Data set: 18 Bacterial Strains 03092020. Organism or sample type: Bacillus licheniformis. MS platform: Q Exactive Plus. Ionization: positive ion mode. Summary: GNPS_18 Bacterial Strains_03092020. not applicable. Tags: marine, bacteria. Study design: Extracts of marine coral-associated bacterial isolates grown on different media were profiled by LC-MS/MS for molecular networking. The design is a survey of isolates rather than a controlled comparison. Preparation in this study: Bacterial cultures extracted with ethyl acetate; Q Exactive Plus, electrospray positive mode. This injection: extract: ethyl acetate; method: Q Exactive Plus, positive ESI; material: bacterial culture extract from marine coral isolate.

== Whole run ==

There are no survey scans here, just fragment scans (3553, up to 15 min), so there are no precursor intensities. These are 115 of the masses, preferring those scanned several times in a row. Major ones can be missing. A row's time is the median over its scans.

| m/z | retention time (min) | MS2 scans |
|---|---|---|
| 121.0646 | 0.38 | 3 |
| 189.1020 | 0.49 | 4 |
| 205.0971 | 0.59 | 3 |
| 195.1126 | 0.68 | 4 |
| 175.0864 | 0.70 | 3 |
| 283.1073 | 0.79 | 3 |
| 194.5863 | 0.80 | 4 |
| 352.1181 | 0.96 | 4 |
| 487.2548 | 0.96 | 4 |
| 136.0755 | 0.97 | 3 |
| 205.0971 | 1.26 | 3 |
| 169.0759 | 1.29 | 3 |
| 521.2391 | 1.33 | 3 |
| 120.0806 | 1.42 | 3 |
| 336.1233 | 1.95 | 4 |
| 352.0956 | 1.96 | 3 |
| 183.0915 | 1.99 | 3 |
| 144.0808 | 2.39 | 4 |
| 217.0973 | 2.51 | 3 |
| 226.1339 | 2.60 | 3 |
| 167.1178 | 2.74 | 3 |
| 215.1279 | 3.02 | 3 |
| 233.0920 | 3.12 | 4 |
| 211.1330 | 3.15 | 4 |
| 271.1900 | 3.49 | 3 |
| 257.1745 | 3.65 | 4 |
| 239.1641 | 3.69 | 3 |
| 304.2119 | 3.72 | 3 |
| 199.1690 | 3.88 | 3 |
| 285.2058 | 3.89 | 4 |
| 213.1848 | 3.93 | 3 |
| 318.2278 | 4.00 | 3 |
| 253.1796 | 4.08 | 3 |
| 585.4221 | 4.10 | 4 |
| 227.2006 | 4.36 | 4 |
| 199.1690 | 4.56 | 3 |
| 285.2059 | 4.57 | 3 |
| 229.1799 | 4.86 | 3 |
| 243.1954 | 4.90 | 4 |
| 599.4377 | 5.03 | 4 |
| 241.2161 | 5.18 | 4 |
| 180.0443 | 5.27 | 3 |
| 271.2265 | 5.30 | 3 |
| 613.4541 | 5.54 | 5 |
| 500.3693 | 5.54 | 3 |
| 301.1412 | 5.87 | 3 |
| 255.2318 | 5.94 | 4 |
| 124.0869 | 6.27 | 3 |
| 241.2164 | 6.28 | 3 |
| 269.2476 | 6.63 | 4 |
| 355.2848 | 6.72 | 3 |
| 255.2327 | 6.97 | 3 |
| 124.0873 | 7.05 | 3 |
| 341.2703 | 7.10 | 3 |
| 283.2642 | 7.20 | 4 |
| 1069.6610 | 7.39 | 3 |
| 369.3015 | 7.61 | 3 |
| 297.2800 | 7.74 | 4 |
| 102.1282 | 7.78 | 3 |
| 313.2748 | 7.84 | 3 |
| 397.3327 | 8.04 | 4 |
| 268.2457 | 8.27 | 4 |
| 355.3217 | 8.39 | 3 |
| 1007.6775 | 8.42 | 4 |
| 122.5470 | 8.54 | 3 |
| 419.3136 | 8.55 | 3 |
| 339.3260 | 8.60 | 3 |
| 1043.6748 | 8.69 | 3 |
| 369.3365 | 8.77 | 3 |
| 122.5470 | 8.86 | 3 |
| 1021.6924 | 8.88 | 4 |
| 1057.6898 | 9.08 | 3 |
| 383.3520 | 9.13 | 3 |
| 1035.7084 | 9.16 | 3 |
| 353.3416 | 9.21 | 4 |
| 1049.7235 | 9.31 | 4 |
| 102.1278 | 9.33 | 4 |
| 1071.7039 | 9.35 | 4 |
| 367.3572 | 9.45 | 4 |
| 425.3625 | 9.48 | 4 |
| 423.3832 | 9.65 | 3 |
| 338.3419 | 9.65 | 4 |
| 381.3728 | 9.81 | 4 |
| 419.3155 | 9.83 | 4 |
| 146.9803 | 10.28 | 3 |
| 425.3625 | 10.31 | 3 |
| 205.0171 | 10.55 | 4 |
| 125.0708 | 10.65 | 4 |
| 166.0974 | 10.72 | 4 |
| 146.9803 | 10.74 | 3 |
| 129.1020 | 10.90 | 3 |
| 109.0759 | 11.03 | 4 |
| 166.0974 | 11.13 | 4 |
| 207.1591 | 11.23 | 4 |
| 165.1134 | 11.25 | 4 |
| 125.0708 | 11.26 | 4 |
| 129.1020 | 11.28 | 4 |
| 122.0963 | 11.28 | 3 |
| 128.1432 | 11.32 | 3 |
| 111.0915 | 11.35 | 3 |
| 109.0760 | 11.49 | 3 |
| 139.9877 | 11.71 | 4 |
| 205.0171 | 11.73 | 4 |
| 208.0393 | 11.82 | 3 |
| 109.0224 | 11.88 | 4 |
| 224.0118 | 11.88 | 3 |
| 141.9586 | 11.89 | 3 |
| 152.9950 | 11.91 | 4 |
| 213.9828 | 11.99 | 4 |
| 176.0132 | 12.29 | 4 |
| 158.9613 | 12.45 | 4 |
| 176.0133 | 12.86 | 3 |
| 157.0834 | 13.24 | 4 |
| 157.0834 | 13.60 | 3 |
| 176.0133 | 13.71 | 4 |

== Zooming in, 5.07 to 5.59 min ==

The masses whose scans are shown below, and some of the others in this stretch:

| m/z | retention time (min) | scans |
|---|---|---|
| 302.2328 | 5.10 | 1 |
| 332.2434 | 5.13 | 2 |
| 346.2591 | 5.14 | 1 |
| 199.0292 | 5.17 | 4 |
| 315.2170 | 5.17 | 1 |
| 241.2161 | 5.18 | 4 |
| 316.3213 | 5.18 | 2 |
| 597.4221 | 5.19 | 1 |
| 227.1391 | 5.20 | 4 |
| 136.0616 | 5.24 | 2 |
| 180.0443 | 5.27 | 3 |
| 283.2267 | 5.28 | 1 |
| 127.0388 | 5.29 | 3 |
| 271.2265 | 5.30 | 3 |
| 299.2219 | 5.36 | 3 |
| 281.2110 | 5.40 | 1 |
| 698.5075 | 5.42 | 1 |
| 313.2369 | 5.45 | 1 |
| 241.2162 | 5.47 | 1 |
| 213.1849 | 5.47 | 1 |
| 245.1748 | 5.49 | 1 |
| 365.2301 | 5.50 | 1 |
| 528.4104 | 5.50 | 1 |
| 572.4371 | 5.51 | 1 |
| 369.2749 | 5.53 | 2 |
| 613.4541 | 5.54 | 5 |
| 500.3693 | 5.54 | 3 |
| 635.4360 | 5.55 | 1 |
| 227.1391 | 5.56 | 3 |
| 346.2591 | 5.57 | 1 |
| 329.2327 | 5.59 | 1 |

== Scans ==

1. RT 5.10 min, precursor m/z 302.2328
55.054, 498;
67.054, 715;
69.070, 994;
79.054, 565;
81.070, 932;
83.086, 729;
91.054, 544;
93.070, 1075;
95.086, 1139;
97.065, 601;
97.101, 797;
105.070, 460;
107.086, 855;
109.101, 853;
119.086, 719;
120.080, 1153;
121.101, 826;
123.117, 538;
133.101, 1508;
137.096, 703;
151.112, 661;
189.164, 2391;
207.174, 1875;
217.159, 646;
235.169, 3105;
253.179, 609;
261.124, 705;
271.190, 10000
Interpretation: Likely formula C16H28O4 ([M+NH4]+, ion C16H32NO4+).
Fragment ions: 55.054: C4H7+ | 67.054: C5H7+ | 69.070: C5H9+ | 79.054: C6H7+ | 81.070: C6H9+ | 83.086: C6H11+ | 91.054: C7H7+ | 93.070: C7H9+ | 95.086: C7H11+ | 97.065: C6H9O+ | 97.101: C7H13+ | 105.070: C8H9+ | 107.086: C8H11+ | 109.101: C8H13+ loss of C8H19NO4 | 119.086: C9H11+ | 121.101: C9H13+ | 123.117: C9H15+ loss of C7H17NO4 | 133.101: C10H13+ | 137.096: C9H13O+ | 151.112: C10H15O+ | 189.164: C14H21+ | 207.174: C14H23O+ | 217.159: C15H21O+ | 235.169: C15H23O2+ | 253.179: C15H25O3+ | 271.190: C15H27O4+ loss of CH5N

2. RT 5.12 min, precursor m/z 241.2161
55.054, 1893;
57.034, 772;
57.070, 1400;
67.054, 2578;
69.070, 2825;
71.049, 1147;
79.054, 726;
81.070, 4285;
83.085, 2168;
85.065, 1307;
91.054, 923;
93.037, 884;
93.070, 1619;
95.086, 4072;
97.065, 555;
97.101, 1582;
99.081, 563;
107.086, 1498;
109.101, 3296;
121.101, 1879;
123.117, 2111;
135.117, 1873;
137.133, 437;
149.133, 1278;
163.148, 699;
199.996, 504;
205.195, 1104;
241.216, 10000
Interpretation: The ion is C15H29O2+.
Fragment ions: 55.054: C4H7+ loss of C11H22O2 | 57.034: C3H5O+ loss of C12H24O | 57.070: C4H9+ loss of C11H20O2 | 67.054: C5H7+ loss of C10H22O2 | 69.070: C5H9+ loss of C10H20O2 | 71.049: C4H7O+ loss of C11H22O | 79.054: C6H7+ | 81.070: C6H9+ loss of C9H20O2 | 83.085: C6H11+ loss of C9H18O2 | 85.065: C5H9O+ loss of C10H20O | 91.054: C7H7+ | 93.070: C7H9+ | 95.086: C7H11+ loss of C8H18O2 | 97.065: C6H9O+ loss of C9H20O | 97.101: C7H13+ loss of C8H16O2 | 99.081: C6H11O+ loss of C9H18O | 107.086: C8H11+ | 109.101: C8H13+ loss of C7H16O2 | 121.101: C9H13+ | 123.117: C9H15+ loss of C6H14O2 | 137.133: C10H17+ loss of C5H12O2 | 163.148: C12H19+ | 205.195: C15H25+ loss of 2 H2O | 241.216: precursor

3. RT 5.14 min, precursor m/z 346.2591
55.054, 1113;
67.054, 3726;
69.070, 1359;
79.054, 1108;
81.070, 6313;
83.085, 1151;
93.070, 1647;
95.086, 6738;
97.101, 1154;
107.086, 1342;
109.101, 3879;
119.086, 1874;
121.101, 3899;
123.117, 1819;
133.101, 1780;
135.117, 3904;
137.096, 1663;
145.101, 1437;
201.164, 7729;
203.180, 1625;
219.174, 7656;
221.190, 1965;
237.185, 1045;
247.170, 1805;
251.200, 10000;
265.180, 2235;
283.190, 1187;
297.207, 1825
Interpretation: The ion is C18H36NO5+.
Fragment ions: 55.054: C4H7+ | 67.054: C5H7+ | 69.070: C5H9+ | 79.054: C6H7+ | 81.070: C6H9+ | 83.085: C6H11+ | 93.070: C7H9+ | 95.086: C7H11+ | 97.101: C7H13+ | 107.086: C8H11+ | 109.101: C8H13+ | 119.086: C9H11+ | 121.101: C9H13+ | 123.117: C9H15+ | 133.101: C10H13+ | 135.117: C10H15+ | 137.096: C9H13O+ | 145.101: C11H13+ | 201.164: C15H21+ | 203.180: C15H23+ | 219.174: C15H23O+ | 221.190: C15H25O+ | 237.185: C15H25O2+ | 247.170: C16H23O2+ | 251.200: C16H27O2+ | 265.180: C16H25O3+ | 283.190: C16H27O4+ | 297.207: C17H29O4+

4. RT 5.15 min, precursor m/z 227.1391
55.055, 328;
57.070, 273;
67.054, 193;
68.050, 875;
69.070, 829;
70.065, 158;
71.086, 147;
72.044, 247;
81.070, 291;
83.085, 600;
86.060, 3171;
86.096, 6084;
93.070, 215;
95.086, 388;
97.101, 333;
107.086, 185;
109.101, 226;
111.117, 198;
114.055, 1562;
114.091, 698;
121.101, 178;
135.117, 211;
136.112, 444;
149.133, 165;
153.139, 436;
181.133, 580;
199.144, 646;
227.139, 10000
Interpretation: [M+H]+ of C11H18N2O3; a weak lead is cyclo(L-Leu-L-4-Hyp), CC(C)CC1NC(=O)C2CC(O)CN2C1=O or something close to it. Class: Carboxylic acids and derivatives.
Chance of each structure for C11H18N2O3 [M+H]+: cyclo(L-Leu-L-4-Hyp), CC(C)CC1NC(=O)C2CC(O)CN2C1=O: 0.11 | CC(C)CC1NC(=O)C2C(O)CCN2C1=O: 0.06 | CCC(C)C1NC(=O)C2CC(O)CN2C1=O: 0.05 | CCC(C)C1NC(=O)C2C(O)CCN2C1=O: 0.05 | something else: 0.73
Fragment ions: 55.055: C4H7+ loss of C7H12N2O3 | 57.070: C4H9+ loss of C7H10N2O3 | 68.050: C4H6N+ loss of C7H13NO3 | 69.070: C5H9+ loss of C6H10N2O3 | 72.044: C3H6NO+ loss of C8H13NO2 | 81.070: C6H9+ loss of C5H10N2O3 | 83.085: C6H11+ loss of C5H8N2O3 | 86.060: C4H8NO+ loss of C7H11NO2 | 86.096: C5H12N+ loss of C6H7NO3 | 95.086: C7H11+ loss of C4H8N2O3 | 97.101: C7H13+ loss of C4H6N2O3 | 114.055: C5H8NO2+ loss of C6H11NO | 114.091: C6H12NO+ loss of C5H7NO2 | 136.112: C9H14N+ loss of C2H5NO3 | 153.139: C9H17N2+ loss of C2H2O3 | 181.133: C10H17N2O+ loss of CH2O2 | 199.144: C10H19N2O2+ loss of CO | 227.139: precursor

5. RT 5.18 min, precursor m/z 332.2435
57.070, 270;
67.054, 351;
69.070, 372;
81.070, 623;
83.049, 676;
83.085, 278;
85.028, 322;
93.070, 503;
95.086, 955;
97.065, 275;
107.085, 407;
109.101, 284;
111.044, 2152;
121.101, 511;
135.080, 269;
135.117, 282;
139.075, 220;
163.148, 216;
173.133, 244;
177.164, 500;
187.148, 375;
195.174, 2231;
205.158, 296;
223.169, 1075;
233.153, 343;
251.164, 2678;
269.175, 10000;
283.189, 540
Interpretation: The ion is C17H34NO5+.
Fragment ions: 81.070: C6H9+ | 83.049: C5H7O+ | 93.070: C7H9+ | 95.086: C7H11+ | 107.085: C8H11+ | 111.044: C6H7O2+ | 121.101: C9H13+ | 177.164: C13H21+ | 195.174: C13H23O+ loss of C4H11NO4 | 223.169: C14H23O2+ | 251.164: C15H23O3+ | 269.175: C15H25O4+ | 283.189: C16H27O4+

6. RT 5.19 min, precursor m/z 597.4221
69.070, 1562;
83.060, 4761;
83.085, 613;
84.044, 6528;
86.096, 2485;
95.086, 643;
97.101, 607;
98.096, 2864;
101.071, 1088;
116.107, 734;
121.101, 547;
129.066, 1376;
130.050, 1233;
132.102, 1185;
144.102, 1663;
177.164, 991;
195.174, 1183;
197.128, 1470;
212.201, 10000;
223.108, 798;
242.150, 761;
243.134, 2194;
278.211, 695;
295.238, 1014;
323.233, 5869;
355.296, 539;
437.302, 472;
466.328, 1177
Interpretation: Tentative composition C31H57N4O7+.
Fragment ions: 69.070: C5H9+ | 83.060: C4H7N2+ | 83.085: C6H11+ | 84.044: C4H6NO+ | 86.096: C5H12N+ | 95.086: C7H11+ | 97.101: C7H13+ | 98.096: C6H12N+ | 101.071: C4H9N2O+ | 116.107: C6H14NO+ | 121.101: C9H13+ | 129.066: C5H9N2O2+ | 130.050: C5H8NO3+ | 132.102: C6H14NO2+ | 144.102: C7H14NO2+ | 177.164: C13H21+ | 195.174: C13H23O+ | 197.128: C10H17N2O2+ | 212.201: C13H26NO+ | 223.108: C11H15N2O3+ | 242.150: C11H20N3O3+ | 243.134: C11H19N2O4+ | 278.211: C17H28NO2+ | 295.238: C17H31N2O2+ | 323.233: C18H31N2O3+ | 355.296: C20H39N2O3+ | 437.302: C24H41N2O5+ loss of C7H16N2O2 | 466.328: C25H44N3O5+ loss of C6H13NO2

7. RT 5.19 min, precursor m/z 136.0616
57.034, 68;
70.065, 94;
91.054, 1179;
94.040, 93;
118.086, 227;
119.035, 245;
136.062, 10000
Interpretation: The ion is C5H6N5+.

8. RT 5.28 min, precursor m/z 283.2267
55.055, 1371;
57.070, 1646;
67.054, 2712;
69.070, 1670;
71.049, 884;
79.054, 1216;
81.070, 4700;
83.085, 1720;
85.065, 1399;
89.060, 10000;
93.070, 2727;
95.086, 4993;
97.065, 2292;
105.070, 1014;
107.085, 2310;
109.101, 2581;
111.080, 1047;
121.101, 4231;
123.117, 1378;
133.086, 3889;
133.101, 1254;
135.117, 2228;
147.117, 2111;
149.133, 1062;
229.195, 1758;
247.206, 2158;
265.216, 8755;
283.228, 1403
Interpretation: The ion is C17H31O3+.
Fragment ions: 55.055: C4H7+ | 57.070: C4H9+ | 67.054: C5H7+ | 69.070: C5H9+ | 71.049: C4H7O+ | 79.054: C6H7+ | 81.070: C6H9+ | 83.085: C6H11+ | 85.065: C5H9O+ loss of C12H22O2 | 93.070: C7H9+ loss of C10H22O3 | 95.086: C7H11+ loss of C10H20O3 | 97.065: C6H9O+ loss of C11H22O2 | 105.070: C8H9+ | 107.085: C8H11+ loss of C9H20O3 | 109.101: C8H13+ loss of C9H18O3 | 111.080: C7H11O+ loss of C10H20O2 | 121.101: C9H13+ loss of C8H18O3 | 123.117: C9H15+ loss of C8H16O3 | 133.101: C10H13+ | 135.117: C10H15+ loss of C7H16O3 | 147.117: C11H15+ | 149.133: C11H17+ loss of C6H14O3 | 229.195: C17H25+ loss of 3 H2O | 247.206: C17H27O+ loss of 2 H2O | 265.216: C17H29O2+ loss of H2O | 283.228: precursor

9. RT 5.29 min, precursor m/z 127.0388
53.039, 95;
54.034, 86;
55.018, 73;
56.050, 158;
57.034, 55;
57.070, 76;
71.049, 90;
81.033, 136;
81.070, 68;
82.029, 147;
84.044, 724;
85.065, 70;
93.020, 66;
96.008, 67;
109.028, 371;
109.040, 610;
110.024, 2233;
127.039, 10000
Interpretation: The ion is C6H7O3+.

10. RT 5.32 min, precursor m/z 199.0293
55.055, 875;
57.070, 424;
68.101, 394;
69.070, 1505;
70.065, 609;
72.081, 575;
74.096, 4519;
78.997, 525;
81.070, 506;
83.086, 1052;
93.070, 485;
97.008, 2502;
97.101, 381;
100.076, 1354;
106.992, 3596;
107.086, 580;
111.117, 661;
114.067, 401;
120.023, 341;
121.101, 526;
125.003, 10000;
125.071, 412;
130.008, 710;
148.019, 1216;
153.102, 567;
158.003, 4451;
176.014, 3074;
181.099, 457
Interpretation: Small ions: 55.055 C4H7+.

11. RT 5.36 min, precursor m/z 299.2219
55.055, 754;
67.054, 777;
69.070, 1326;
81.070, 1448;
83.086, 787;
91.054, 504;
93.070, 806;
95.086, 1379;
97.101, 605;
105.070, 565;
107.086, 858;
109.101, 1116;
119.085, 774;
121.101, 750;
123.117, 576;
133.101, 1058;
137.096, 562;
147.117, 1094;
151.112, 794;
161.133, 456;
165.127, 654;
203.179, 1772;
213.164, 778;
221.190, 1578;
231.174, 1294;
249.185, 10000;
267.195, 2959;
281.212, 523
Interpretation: Tentatively the lipid FA 16:2;O2 methyl ester (C17H30O4, [M+H]+).
Fragment ions: 55.055: C4H7+ | 67.054: C5H7+ | 69.070: C5H9+ | 81.070: C6H9+ | 83.086: C6H11+ | 91.054: C7H7+ | 93.070: C7H9+ | 95.086: C7H11+ | 97.101: C7H13+ | 105.070: C8H9+ | 107.086: C8H11+ loss of C9H20O4 | 109.101: C8H13+ loss of C9H18O4 | 119.085: C9H11+ | 121.101: C9H13+ loss of C8H18O4 | 123.117: C9H15+ loss of C8H16O4 | 133.101: C10H13+ | 137.096: C9H13O+ loss of C8H18O3 | 147.117: C11H15+ | 151.112: C10H15O+ loss of C7H16O3 | 161.133: C12H17+ | 165.127: C11H17O+ loss of C6H14O3 | 203.179: C15H23+ | 213.164: C16H21+ | 221.190: C15H25O+ loss of C2H6O3 | 231.174: C16H23O+ | 249.185: C16H25O2+ | 267.195: C16H27O3+ loss of CH4O | 281.212: C17H29O3+ loss of H2O

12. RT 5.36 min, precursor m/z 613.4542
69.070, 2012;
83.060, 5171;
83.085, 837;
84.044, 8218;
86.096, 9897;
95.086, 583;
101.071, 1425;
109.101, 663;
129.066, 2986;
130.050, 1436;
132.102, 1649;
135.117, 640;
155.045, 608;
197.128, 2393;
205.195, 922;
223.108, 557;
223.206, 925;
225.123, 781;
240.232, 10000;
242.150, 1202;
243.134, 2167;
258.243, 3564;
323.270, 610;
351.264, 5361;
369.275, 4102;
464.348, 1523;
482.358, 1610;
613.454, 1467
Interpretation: Likely formula C32H60N4O7 ([M+H]+, ion C32H61N4O7+).
Fragment ions: 69.070: C5H9+ | 83.060: C4H7N2+ | 83.085: C6H11+ | 84.044: C4H6NO+ | 86.096: C5H12N+ | 95.086: C7H11+ | 101.071: C4H9N2O+ | 109.101: C8H13+ | 129.066: C5H9N2O2+ | 130.050: C5H8NO3+ | 132.102: C6H14NO2+ | 135.117: C10H15+ | 155.045: C6H7N2O3+ | 197.128: C10H17N2O2+ | 205.195: C15H25+ | 223.108: C11H15N2O3+ | 223.206: C15H27O+ | 225.123: C11H17N2O3+ | 240.232: C15H30NO+ | 242.150: C11H20N3O3+ | 243.134: C11H19N2O4+ | 258.243: C15H32NO2+ | 323.270: C19H35N2O2+ | 351.264: C20H35N2O3+ | 369.275: C20H37N2O4+ | 464.348: C26H46N3O4+ loss of C6H15NO3 | 482.358: C26H48N3O5+ loss of C6H13NO2 | 613.454: precursor

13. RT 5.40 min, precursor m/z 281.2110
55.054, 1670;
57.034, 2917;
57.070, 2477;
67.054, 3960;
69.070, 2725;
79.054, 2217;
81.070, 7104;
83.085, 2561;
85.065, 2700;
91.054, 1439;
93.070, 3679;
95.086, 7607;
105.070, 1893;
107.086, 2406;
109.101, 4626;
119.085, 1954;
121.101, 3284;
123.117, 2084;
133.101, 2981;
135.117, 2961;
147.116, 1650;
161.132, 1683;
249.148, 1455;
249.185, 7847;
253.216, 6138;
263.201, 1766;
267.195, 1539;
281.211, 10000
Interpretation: Elutes with scan 11, and together they fit one molecule, C17H30O4, as [M+H]+ there and [M+H-H2O]+ here. So this ion is probably C17H29O3+.
Fragment ions: 55.054: C4H7+ | 57.034: C3H5O+ | 57.070: C4H9+ | 67.054: C5H7+ | 69.070: C5H9+ | 79.054: C6H7+ | 81.070: C6H9+ | 83.085: C6H11+ loss of C11H18O3 | 85.065: C5H9O+ loss of C12H20O2 | 91.054: C7H7+ loss of C10H22O3 | 93.070: C7H9+ loss of C10H20O3 | 95.086: C7H11+ loss of C10H18O3 | 105.070: C8H9+ loss of C9H20O3 | 107.086: C8H11+ loss of C9H18O3 | 109.101: C8H13+ loss of C9H16O3 | 119.085: C9H11+ loss of C8H18O3 | 121.101: C9H13+ loss of C8H16O3 | 123.117: C9H15+ loss of C8H14O3 | 133.101: C10H13+ loss of C7H16O3 | 135.117: C10H15+ loss of C7H14O3 | 147.116: C11H15+ loss of C6H14O3 | 161.132: C12H17+ loss of C5H12O3 | 249.185: C16H25O2+ loss of CH4O | 253.216: C16H29O2+ loss of CO | 263.201: C17H27O2+ loss of H2O | 267.195: C16H27O3+ loss of CH2 | 281.211: precursor

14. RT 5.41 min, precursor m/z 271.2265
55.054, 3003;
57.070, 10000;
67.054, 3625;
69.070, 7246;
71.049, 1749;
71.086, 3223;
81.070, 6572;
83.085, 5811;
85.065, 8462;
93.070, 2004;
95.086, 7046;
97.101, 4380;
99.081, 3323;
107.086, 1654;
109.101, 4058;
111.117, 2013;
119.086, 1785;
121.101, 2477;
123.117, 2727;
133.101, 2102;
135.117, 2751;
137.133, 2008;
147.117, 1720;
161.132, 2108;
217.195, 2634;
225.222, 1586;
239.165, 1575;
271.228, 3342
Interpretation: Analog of FA 18:2;O; mass difference -26.0157, -C2H2. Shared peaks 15, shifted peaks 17. Ion C16H31O3+, neutral C16H30O3. Treat the relationship as a lead only.
Fragment ions: 55.054: C4H7+ | 57.070: C4H9+ | 67.054: C5H7+ | 69.070: C5H9+ | 71.049: C4H7O+ | 71.086: C5H11+ | 81.070: C6H9+ loss of C10H22O3 | 83.085: C6H11+ loss of C10H20O3 | 85.065: C5H9O+ loss of C11H22O2 | 93.070: C7H9+ | 95.086: C7H11+ loss of C9H20O3 | 97.101: C7H13+ loss of C9H18O3 | 99.081: C6H11O+ loss of C10H20O2 | 107.086: C8H11+ | 109.101: C8H13+ loss of C8H18O3 | 111.117: C8H15+ loss of C8H16O3 | 119.086: C9H11+ | 121.101: C9H13+ | 123.117: C9H15+ loss of C7H16O3 | 133.101: C10H13+ | 135.117: C10H15+ | 137.133: C10H17+ loss of C6H14O3 | 147.117: C11H15+ | 217.195: C16H25+ loss of 3 H2O | 271.228: precursor

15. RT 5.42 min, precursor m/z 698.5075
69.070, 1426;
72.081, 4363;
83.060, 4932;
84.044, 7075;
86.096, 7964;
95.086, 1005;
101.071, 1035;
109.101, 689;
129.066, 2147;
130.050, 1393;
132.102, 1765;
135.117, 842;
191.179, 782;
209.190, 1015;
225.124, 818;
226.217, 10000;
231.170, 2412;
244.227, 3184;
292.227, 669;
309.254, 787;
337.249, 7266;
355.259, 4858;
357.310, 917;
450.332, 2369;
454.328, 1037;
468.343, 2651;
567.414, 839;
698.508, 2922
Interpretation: Small ions: 135.117 C10H15+, 132.102 C6H14NO2+, 130.050 C5H8NO3+, 129.066 C5H9N2O2+, 109.101 C8H13+, 101.071 C4H9N2O+, 95.086 C7H11+, 86.096 C5H12N+, 84.044 C4H6NO+, 83.060 C4H7N2+, 72.081 C4H10N+, 69.070 C5H9+. Often a marker: 86.096 (leucine or isoleucine immonium), 84.044 (glutamate or glutamine fragment); isomers are possible.

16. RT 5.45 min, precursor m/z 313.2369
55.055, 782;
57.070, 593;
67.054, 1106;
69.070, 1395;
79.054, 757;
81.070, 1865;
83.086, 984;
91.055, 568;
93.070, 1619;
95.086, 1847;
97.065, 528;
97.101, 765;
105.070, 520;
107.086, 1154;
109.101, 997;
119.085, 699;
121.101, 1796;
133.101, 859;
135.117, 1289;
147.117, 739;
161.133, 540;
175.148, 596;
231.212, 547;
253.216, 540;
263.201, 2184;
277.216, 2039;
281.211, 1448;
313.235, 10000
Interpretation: Level 3: related to the [M+CH3OH+H]+ ion of Acaranoic acid, CCCCCCCCCCC1CC(C(=O)O)C(C)C(=O)O1, with -H2O (-18.0106 Da). (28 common, 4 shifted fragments) Ion formula C18H33O4+. The formula is firmer than the structure.
Fragment ions: 55.055: C4H7+ | 57.070: C4H9+ | 67.054: C5H7+ | 69.070: C5H9+ | 79.054: C6H7+ | 81.070: C6H9+ | 83.086: C6H11+ | 91.055: C7H7+ | 93.070: C7H9+ | 95.086: C7H11+ | 97.101: C7H13+ | 105.070: C8H9+ | 107.086: C8H11+ | 109.101: C8H13+ | 119.085: C9H11+ | 121.101: C9H13+ loss of C9H20O4 | 133.101: C10H13+ | 135.117: C10H15+ loss of C8H18O4 | 147.117: C11H15+ | 161.133: C12H17+ | 263.201: C17H27O2+ | 277.216: C18H29O2+ loss of 2 H2O | 281.211: C17H29O3+ loss of CH4O | 313.235: precursor

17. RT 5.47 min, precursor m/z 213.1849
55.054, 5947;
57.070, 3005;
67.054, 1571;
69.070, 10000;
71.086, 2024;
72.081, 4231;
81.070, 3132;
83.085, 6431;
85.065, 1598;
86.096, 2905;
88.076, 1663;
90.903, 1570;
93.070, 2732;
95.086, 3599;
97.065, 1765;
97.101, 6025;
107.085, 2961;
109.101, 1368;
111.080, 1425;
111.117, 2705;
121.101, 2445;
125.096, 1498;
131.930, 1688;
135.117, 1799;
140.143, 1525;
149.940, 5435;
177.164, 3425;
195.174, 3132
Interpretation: Losses from the precursor: H2O to 195.174, 2 H2O to 177.164. Small ions: 140.143 C9H18N+, 125.096 C8H13O+, 111.117 C8H15+, 111.080 C7H11O+, 109.101 C8H13+, 97.101 C7H13+, 97.065 C6H9O+, 95.086 C7H11+, 85.065 C5H9O+, 83.085 C6H11+, 81.070 C6H9+, 71.086 C5H11+, 69.070 C5H9+, 67.054 C5H7+, 57.070 C4H9+, 55.054 C4H7+.

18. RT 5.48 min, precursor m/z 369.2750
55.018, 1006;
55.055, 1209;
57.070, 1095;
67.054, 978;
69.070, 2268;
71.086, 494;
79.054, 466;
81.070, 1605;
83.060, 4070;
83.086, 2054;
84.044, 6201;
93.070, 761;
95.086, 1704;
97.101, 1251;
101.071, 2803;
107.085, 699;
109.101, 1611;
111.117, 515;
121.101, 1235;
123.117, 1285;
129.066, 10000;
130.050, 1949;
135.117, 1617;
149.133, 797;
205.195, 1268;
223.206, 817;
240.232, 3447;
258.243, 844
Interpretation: The ion is C20H37N2O4+. May be an in-source fragment.
Fragment ions: 55.018: C3H3O+ | 55.055: C4H7+ | 57.070: C4H9+ | 67.054: C5H7+ | 69.070: C5H9+ | 71.086: C5H11+ | 79.054: C6H7+ | 81.070: C6H9+ | 83.060: C4H7N2+ | 83.086: C6H11+ | 84.044: C4H6NO+ | 93.070: C7H9+ | 95.086: C7H11+ | 97.101: C7H13+ | 101.071: C4H9N2O+ | 107.085: C8H11+ | 109.101: C8H13+ | 111.117: C8H15+ | 121.101: C9H13+ | 123.117: C9H15+ | 129.066: C5H9N2O2+ | 130.050: C5H8NO3+ | 135.117: C10H15+ | 149.133: C11H17+ | 205.195: C15H25+ loss of C5H12N2O4 | 223.206: C15H27O+ loss of C5H10N2O3 | 240.232: C15H30NO+ loss of C5H7NO3 | 258.243: C15H32NO2+ loss of C5H5NO2

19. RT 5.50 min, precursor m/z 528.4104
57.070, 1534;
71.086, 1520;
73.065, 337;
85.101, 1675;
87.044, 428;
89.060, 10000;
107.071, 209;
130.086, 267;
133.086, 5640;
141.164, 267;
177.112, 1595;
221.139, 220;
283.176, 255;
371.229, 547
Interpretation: Likely CCCCCCCCCCOCCOCCOCCOCCOCCOCCOCCOCCO or a close isomer (C26H54O9, [M+NH4]+). Class: Organooxygen compounds.
Fragment ions: 57.070: C4H9+ | 71.086: C5H11+ | 85.101: C6H13+ | 87.044: C4H7O2+ | 89.060: C4H9O2+ | 133.086: C6H13O3+ | 177.112: C8H17O4+ | 371.229: C16H35O9+ loss of C10H23N

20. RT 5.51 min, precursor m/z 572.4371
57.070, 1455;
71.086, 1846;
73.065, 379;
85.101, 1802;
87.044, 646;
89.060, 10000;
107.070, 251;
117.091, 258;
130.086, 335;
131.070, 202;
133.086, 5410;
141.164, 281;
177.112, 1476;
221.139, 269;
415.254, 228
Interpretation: [M+NH4]+ of C28H58O10; a weak lead is CCCCCCCCCCOCCOCCOCCOCCOCCOCCOCCOCCOCCO or something close to it. Class: Organooxygen compounds.
Fragment ions: 57.070: C4H9+ | 71.086: C5H11+ | 85.101: C6H13+ | 87.044: C4H7O2+ | 89.060: C4H9O2+ | 133.086: C6H13O3+ | 177.112: C8H17O4+

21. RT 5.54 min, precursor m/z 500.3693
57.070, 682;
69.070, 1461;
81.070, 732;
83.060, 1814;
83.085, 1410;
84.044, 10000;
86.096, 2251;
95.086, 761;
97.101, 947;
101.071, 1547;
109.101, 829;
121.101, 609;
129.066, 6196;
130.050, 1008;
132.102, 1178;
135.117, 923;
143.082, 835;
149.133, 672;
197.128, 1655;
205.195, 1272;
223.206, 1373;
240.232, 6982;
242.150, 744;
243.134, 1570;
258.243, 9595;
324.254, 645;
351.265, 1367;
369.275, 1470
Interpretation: Likely formula C26H49N3O6 ([M+H]+, ion C26H50N3O6+). Class: Carboxylic acids and derivatives.
Fragment ions: 57.070: C4H9+ | 69.070: C5H9+ | 81.070: C6H9+ | 83.060: C4H7N2+ | 83.085: C6H11+ | 84.044: C4H6NO+ | 86.096: C5H12N+ | 95.086: C7H11+ | 97.101: C7H13+ | 101.071: C4H9N2O+ | 109.101: C8H13+ | 121.101: C9H13+ | 129.066: C5H9N2O2+ | 130.050: C5H8NO3+ | 132.102: C6H14NO2+ | 135.117: C10H15+ | 143.082: C6H11N2O2+ | 149.133: C11H17+ | 197.128: C10H17N2O2+ | 205.195: C15H25+ | 223.206: C15H27O+ | 240.232: C15H30NO+ | 242.150: C11H20N3O3+ | 243.134: C11H19N2O4+ | 258.243: C15H32NO2+ | 324.254: C19H34NO3+ loss of C7H16N2O3 | 351.265: C20H35N2O3+ loss of C6H15NO3 | 369.275: C20H37N2O4+ loss of C6H13NO2

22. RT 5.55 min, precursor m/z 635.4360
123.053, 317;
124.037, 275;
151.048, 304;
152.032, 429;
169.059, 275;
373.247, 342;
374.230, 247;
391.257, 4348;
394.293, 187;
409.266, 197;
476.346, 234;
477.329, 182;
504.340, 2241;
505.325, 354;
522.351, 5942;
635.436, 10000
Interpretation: Elutes with scan 12, and together they fit one molecule, C32H60N4O7, as [M+H]+ there and [M+Na]+ here. So this ion is probably C32H60N4NaO7+.
Fragment ions: 123.053: C4H8N2NaO+ | 124.037: C4H7NNaO2+ | 151.048: C5H8N2NaO2+ | 152.032: C5H7NNaO3+ | 169.059: C5H10N2NaO3+ | 373.247: C20H34N2NaO3+ | 391.257: C20H36N2NaO4+ | 504.340: C26H47N3NaO5+ loss of C6H13NO2 | 505.325: C26H46N2NaO6+ loss of C6H14N2O | 522.351: C26H49N3NaO6+ loss of C6H11NO | 635.436: precursor

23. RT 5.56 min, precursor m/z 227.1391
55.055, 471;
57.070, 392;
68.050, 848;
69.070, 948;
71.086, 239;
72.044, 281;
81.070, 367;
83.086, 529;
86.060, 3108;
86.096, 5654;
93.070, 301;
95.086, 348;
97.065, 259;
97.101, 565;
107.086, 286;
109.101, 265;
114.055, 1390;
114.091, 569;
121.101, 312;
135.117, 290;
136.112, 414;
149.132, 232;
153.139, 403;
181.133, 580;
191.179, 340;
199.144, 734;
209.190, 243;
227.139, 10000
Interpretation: C11H18N2O3, [M+H]+: cyclo(L-Leu-L-4-Hyp) or an isomer (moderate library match). CC(C)CC1NC(=O)C2CC(O)CN2C1=O. Class: Organic acids and derivatives / Carboxylic acids and derivatives.
Fragment ions: 68.050: C4H6N+ loss of C7H13NO3 | 86.060: C4H8NO+ loss of C7H11NO2 | 86.096: C5H12N+ loss of C6H7NO3 | 114.055: C5H8NO2+ loss of C6H11NO | 114.091: C6H12NO+ loss of C5H7NO2 | 136.112: C9H14N+ loss of C2H5NO3 | 153.139: C9H17N2+ loss of C2H2O3 | 181.133: C10H17N2O+ loss of CH2O2 | 199.144: C10H19N2O2+ loss of CO | 227.139: precursor

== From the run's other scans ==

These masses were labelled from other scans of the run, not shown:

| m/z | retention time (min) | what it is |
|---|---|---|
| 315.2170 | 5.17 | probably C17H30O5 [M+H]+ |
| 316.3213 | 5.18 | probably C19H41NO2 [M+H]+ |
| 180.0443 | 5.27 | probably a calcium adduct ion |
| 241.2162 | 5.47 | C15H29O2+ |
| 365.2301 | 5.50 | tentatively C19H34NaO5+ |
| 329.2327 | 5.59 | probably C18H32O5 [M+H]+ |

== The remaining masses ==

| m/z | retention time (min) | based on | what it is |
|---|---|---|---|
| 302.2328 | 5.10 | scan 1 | probably C16H28O4 [M+NH4]+ |
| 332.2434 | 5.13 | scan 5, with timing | probably [M+NH4]+ of the molecule that gives 315.2170 (C17H30O5) |
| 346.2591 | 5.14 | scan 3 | C18H36NO5+ |
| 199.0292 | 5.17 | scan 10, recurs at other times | unlabelled (perhaps background, or a peak's tail) |
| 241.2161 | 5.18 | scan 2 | C15H29O2+ |
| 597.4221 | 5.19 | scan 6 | tentatively C31H57N4O7+ |
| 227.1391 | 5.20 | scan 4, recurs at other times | tentatively cyclo(L-Leu-L-4-Hyp) or an isomer, C11H18N2O3 [M+H]+ (perhaps background, or a peak's tail) |
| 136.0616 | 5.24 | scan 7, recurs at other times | probably C5H6N5+ (perhaps background, or a peak's tail) |
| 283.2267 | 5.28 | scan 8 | C17H31O3+ |
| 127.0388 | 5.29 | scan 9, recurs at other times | probably C6H7O3+ (perhaps background, or a peak's tail) |
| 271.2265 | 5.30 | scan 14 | C16H31O3+ |
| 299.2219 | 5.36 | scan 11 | tentatively FA 16:2;O2 methyl ester, C17H30O4 [M+H]+ |
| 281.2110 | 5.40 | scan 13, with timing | probably [M+H-H2O]+ of the molecule that gives 299.2219 (tentatively FA 16:2;O2 methyl ester) |
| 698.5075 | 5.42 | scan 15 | unlabelled |
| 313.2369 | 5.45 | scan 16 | C18H33O4+ |
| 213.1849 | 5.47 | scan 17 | unlabelled |
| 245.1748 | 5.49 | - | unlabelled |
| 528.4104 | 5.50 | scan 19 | likely CCCCCCCCCCOCCOCCOCCOCCOCCOCCOCCOCCO or an isomer, C26H54O9 [M+NH4]+, usually a lab contaminant |
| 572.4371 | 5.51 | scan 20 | tentatively CCCCCCCCCCOCCOCCOCCOCCOCCOCCOCCOCCOCCO or an isomer, C28H58O10 [M+NH4]+, usually a lab contaminant |
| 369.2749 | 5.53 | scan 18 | C20H37N2O4+ |
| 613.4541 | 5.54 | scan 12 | probably C32H60N4O7 [M+H]+ |
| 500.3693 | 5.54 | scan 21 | probably C26H49N3O6 [M+H]+ |
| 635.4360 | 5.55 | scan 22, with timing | probably [M+Na]+ of the molecule that gives 613.4541 (C32H60N4O7) |
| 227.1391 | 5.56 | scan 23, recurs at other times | tentatively cyclo(L-Leu-L-4-Hyp) or an isomer, C11H18N2O3 [M+H]+ (perhaps background, or a peak's tail) |
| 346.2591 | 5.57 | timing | probably [M+NH4]+ of the molecule that gives 329.2327 (C18H32O5) |

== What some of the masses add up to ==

- At 5.17 min, 2 masses probably come from one molecule, C17H30O5: 315.2170 [M+H]+ and 332.2434 [M+NH4]+.
- At 5.36 min, 2 masses probably come from one molecule, tentatively FA 16:2;O2 methyl ester (C17H30O4): 299.2219 [M+H]+ and 281.2110 [M+H-H2O]+.
- At 5.54 min, 2 masses probably come from one molecule, C32H60N4O7: 613.4541 [M+H]+ and 635.4360 [M+Na]+.
- At 5.59 min, 2 masses probably come from one molecule, C18H32O5: 329.2327 [M+H]+ and 346.2591 [M+NH4]+.